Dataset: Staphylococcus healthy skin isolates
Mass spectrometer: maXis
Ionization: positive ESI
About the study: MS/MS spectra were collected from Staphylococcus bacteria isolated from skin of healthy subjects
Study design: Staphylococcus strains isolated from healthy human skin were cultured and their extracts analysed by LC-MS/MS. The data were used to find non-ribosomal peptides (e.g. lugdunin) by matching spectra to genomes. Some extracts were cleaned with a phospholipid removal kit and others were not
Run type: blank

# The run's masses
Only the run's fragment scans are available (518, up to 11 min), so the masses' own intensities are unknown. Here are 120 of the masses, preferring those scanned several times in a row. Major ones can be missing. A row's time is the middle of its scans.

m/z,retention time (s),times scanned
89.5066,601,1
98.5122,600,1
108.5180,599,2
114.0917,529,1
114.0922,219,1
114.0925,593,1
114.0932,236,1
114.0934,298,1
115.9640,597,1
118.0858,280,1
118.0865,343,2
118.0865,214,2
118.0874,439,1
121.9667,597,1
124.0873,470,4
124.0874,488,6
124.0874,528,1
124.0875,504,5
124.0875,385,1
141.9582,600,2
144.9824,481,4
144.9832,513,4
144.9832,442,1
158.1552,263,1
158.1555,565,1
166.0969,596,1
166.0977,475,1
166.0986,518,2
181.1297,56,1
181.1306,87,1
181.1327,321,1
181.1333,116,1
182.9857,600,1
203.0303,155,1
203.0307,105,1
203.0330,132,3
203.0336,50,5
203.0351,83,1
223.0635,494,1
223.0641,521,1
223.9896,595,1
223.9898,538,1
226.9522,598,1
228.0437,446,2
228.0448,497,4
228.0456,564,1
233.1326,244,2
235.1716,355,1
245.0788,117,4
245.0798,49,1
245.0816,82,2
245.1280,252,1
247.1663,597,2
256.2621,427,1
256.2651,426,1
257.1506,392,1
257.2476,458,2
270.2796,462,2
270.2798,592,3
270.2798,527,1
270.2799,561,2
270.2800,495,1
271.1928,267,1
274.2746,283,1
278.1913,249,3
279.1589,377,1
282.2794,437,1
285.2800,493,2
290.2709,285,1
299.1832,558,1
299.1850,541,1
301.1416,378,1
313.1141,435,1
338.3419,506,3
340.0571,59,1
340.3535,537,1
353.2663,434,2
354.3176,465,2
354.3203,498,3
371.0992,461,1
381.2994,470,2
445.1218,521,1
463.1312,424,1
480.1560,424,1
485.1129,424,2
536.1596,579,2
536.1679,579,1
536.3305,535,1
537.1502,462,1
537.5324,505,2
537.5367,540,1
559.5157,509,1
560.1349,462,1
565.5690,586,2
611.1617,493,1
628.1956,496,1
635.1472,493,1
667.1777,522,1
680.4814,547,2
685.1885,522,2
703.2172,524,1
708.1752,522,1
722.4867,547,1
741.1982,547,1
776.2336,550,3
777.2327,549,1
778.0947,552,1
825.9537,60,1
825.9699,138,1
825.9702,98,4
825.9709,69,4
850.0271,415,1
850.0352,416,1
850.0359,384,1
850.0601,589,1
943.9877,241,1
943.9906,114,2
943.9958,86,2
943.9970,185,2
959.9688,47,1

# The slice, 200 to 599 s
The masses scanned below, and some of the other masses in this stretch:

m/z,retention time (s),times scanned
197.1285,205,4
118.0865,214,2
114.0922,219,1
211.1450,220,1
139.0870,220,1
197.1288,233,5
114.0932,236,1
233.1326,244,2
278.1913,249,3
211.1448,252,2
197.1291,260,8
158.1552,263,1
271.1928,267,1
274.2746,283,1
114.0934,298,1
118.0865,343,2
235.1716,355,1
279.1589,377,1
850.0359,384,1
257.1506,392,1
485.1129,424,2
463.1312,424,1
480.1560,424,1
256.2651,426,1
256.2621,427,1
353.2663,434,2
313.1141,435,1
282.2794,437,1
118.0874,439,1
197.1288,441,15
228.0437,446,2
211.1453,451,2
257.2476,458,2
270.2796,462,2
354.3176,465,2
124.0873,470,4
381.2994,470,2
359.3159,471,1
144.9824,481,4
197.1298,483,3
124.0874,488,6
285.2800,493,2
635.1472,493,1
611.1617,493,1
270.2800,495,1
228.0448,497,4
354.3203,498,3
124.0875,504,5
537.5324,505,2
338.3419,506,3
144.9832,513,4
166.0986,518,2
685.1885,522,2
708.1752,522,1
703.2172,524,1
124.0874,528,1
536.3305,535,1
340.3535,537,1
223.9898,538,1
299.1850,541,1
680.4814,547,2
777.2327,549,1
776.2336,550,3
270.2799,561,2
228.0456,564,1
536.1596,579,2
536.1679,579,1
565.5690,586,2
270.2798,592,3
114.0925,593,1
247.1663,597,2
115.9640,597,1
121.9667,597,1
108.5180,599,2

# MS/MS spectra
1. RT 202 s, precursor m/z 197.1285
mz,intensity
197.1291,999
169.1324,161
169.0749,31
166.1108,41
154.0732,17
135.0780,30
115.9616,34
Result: Tentative composition C10H17N2O2+.
Fragment ions: 197.1291 C10H17N2O2+ (precursor); 169.1324 C9H17N2O+ (CO lost)

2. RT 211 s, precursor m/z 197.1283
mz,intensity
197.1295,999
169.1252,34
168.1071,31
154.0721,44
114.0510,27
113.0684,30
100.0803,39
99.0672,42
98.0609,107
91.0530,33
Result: Likely formula C10H16N2O2 ([M+H]+, ion C10H17N2O2+).
Fragment ions: 197.1295 C10H17N2O2+ (precursor); 98.0609 C5H8NO+ (C5H9NO lost); 91.0530 C7H7+ (C3H10N2O2 lost)

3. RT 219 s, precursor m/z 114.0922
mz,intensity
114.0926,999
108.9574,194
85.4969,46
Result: Tentative composition C6H12NO+. This ion alone may not settle the call.

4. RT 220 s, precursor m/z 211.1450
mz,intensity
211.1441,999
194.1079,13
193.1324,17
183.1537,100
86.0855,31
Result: Tentative composition C11H19N2O2+.

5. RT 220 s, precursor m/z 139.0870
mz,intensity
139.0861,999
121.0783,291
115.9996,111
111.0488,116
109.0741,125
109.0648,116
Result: The ion is C7H11N2O+. A better scan would help confirm this.

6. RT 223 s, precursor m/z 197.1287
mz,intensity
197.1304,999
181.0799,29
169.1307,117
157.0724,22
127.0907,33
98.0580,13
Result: Tentative composition C10H17N2O2+.

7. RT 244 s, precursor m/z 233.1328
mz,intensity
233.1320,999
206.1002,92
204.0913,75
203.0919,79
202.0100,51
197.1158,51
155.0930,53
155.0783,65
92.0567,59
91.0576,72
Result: Tentative composition C18H17+. A better scan would help confirm this.

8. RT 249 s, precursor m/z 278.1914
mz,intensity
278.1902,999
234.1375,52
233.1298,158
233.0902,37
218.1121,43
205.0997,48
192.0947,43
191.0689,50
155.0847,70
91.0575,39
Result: Tentative composition C20H24N+.

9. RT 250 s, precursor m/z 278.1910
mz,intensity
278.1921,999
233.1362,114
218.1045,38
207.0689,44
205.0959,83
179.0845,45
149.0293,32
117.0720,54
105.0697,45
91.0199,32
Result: Tentative composition C20H24N+.

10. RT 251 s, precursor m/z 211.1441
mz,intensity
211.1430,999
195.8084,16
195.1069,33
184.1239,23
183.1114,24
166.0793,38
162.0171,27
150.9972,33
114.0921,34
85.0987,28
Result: The ion is C11H19N2O2+. A better scan would help confirm this.

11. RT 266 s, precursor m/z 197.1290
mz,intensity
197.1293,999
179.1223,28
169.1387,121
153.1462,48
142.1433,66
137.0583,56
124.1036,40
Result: Tentative composition C10H17N2O2+. A better scan would help confirm this.

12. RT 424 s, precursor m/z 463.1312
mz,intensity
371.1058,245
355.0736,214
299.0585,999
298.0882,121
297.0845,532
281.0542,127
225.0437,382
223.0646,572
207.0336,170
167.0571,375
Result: Unknown.

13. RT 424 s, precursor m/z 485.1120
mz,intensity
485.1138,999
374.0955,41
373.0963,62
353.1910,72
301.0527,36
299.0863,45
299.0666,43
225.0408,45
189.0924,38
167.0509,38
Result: The ion is C23H21F3N2NaO3S+. This ion alone may not settle the call.

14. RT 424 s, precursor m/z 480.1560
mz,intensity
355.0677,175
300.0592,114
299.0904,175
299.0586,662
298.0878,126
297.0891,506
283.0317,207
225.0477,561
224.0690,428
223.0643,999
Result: Likely siloxane background ion.

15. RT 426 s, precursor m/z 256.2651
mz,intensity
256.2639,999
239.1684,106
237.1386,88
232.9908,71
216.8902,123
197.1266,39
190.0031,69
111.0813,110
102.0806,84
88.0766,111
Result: Tentative composition C16H34NO+. A better scan would help confirm this.

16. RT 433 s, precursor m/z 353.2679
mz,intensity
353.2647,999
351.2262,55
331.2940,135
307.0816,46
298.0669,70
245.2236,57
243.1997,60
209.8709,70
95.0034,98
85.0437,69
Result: Tentative composition C19H38NaO4+. This ion alone may not settle the call.

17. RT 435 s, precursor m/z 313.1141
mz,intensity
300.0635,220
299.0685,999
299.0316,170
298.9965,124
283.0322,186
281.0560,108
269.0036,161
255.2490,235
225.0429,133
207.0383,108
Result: Likely siloxane background ion. A better scan would help confirm this.

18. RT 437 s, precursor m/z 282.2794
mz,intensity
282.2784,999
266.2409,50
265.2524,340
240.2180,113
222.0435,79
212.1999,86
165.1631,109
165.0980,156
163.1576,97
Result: A weak lead: FA 18:1 amide, C18H35NO, [M+H]+.
Fragment ions: 282.2784 C18H36NO+ (precursor); 265.2524 C18H33O+ (NH3 lost); 212.1999 C13H26NO+ (C5H10 lost); 165.1631 C12H21+ (C6H15NO lost)

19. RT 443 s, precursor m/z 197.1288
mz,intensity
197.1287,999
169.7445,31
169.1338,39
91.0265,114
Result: The ion is C10H17N2O2+. A better scan would help confirm this.

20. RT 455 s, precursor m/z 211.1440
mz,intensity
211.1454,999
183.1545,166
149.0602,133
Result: Tentative composition C11H19N2O2+. A better scan would help confirm this.

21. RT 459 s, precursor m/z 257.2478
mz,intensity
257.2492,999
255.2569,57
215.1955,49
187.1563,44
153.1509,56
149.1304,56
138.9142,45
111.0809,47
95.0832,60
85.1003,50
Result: The ion is C16H33O2+. A better scan would help confirm this.

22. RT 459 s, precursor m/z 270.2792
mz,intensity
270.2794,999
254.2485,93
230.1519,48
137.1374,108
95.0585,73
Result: Tentative composition C17H36NO+.

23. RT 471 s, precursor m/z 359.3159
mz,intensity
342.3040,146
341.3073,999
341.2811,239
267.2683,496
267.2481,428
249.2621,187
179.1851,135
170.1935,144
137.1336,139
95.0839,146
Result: A weak lead: MG 18:0, C21H42O4, [M+H]+.
Fragment ions: 341.3073 C21H41O3+ (H2O lost); 267.2683 C18H35O+ (C3H8O3 lost); 137.1336 C10H17+; 95.0839 C7H11+

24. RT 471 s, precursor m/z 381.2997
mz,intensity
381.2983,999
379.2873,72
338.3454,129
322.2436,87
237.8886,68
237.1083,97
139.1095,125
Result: Comes out with scan 23, and together they fit one molecule, C21H42O4, as [M+H]+ there and [M+Na]+ here. So this ion is probably C21H42NaO4+.

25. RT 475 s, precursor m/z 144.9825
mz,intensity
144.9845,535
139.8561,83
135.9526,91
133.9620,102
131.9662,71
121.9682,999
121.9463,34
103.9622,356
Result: Likely chromium adduct ion: CrC2H7NO3+.

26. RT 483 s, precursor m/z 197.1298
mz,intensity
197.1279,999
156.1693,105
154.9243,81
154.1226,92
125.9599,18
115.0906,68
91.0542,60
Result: Tentative composition C10H17N2O2+. A better scan would help confirm this.

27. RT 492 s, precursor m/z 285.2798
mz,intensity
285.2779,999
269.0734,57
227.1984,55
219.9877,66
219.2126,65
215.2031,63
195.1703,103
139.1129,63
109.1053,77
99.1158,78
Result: The ion is C18H37O2+. A better scan would help confirm this.
Fragment ions: 285.2779 C18H37O2+ (precursor); 227.1984 C14H27O2+ (C4H10 lost); 219.2126 C16H27+; 139.1129 C9H15O+; 99.1158 C7H15+ (C11H22O2 lost)

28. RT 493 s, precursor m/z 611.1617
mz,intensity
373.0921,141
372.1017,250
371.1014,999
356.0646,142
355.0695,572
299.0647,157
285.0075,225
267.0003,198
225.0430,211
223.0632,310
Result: Likely siloxane background ion.

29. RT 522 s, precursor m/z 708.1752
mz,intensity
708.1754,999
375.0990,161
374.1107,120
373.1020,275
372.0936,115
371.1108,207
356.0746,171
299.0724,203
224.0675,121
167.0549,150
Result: Tentative formulas, best first: C31H34NO18+, score 0.14.

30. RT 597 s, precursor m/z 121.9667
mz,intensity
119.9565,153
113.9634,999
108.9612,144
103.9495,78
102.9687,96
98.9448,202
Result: Likely inorganic or metal-containing ion. A better scan would help confirm this.

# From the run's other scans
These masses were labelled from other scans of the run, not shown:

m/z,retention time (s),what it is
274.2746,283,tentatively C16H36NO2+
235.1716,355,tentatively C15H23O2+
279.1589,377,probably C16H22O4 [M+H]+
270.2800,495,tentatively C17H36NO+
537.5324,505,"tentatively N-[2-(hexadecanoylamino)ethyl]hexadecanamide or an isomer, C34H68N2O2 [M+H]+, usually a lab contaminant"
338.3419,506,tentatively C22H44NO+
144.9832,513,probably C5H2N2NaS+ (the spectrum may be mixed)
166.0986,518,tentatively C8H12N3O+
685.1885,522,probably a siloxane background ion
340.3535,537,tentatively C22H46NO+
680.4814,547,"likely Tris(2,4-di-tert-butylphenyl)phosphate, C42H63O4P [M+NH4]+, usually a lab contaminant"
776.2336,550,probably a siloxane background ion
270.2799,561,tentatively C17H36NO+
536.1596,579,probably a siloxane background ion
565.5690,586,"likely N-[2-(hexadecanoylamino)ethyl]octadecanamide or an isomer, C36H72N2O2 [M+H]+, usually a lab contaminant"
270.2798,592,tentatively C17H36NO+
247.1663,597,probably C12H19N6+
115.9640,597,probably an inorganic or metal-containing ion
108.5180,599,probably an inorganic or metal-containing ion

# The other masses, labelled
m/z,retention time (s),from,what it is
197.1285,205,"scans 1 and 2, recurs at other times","probably C10H16N2O2 [M+H]+ (perhaps background, or a peak's tail)"
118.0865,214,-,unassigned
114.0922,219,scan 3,tentatively C6H12NO+
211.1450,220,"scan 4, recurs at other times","tentatively C11H19N2O2+ (perhaps background, or a peak's tail)"
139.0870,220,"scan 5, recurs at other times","probably C7H11N2O+ (perhaps background, or a peak's tail)"
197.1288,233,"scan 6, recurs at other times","tentatively C10H17N2O2+ (perhaps background, or a peak's tail)"
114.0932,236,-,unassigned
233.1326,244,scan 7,tentatively C18H17+
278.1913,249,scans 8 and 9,tentatively C20H24N+
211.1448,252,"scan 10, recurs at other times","probably C11H19N2O2+ (perhaps background, or a peak's tail)"
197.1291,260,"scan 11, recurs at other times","tentatively C10H17N2O2+ (perhaps background, or a peak's tail)"
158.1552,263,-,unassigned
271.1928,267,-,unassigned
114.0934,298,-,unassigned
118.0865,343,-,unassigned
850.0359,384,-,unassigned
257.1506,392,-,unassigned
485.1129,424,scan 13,probably C23H21F3N2NaO3S+
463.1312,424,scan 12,unassigned
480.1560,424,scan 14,probably a siloxane background ion
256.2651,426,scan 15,tentatively C16H34NO+
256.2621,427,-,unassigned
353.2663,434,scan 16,tentatively C19H38NaO4+
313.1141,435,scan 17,probably a siloxane background ion
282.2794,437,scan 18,"tentatively FA 18:1 amide, C18H35NO [M+H]+, usually a lab contaminant"
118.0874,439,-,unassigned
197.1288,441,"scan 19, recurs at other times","probably C10H17N2O2+ (perhaps background, or a peak's tail)"
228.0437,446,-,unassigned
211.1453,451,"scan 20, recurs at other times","tentatively C11H19N2O2+ (perhaps background, or a peak's tail)"
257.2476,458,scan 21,probably C16H33O2+
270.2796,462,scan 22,tentatively C17H36NO+
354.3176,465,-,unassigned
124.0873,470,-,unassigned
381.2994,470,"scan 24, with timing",probably [M+Na]+ of the molecule that gives 359.3159 (tentatively MG 18:0)
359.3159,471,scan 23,"tentatively MG 18:0, C21H42O4 [M+H]+"
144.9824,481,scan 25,probably a chromium adduct ion
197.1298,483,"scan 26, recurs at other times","tentatively C10H17N2O2+ (perhaps background, or a peak's tail)"
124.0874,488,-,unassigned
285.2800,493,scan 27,probably C18H37O2+
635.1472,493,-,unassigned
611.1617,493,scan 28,probably a siloxane background ion
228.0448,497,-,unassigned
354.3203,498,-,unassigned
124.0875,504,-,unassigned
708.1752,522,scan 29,unassigned
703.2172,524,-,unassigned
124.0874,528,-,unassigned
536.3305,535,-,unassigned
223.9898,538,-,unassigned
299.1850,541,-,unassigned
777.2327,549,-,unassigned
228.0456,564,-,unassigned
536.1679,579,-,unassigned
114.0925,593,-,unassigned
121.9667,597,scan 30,probably an inorganic or metal-containing ion

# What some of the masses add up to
- At 471 s, 2 masses probably come from one molecule, tentatively MG 18:0 (C21H42O4): 359.3159 [M+H]+ and 381.2994 [M+Na]+.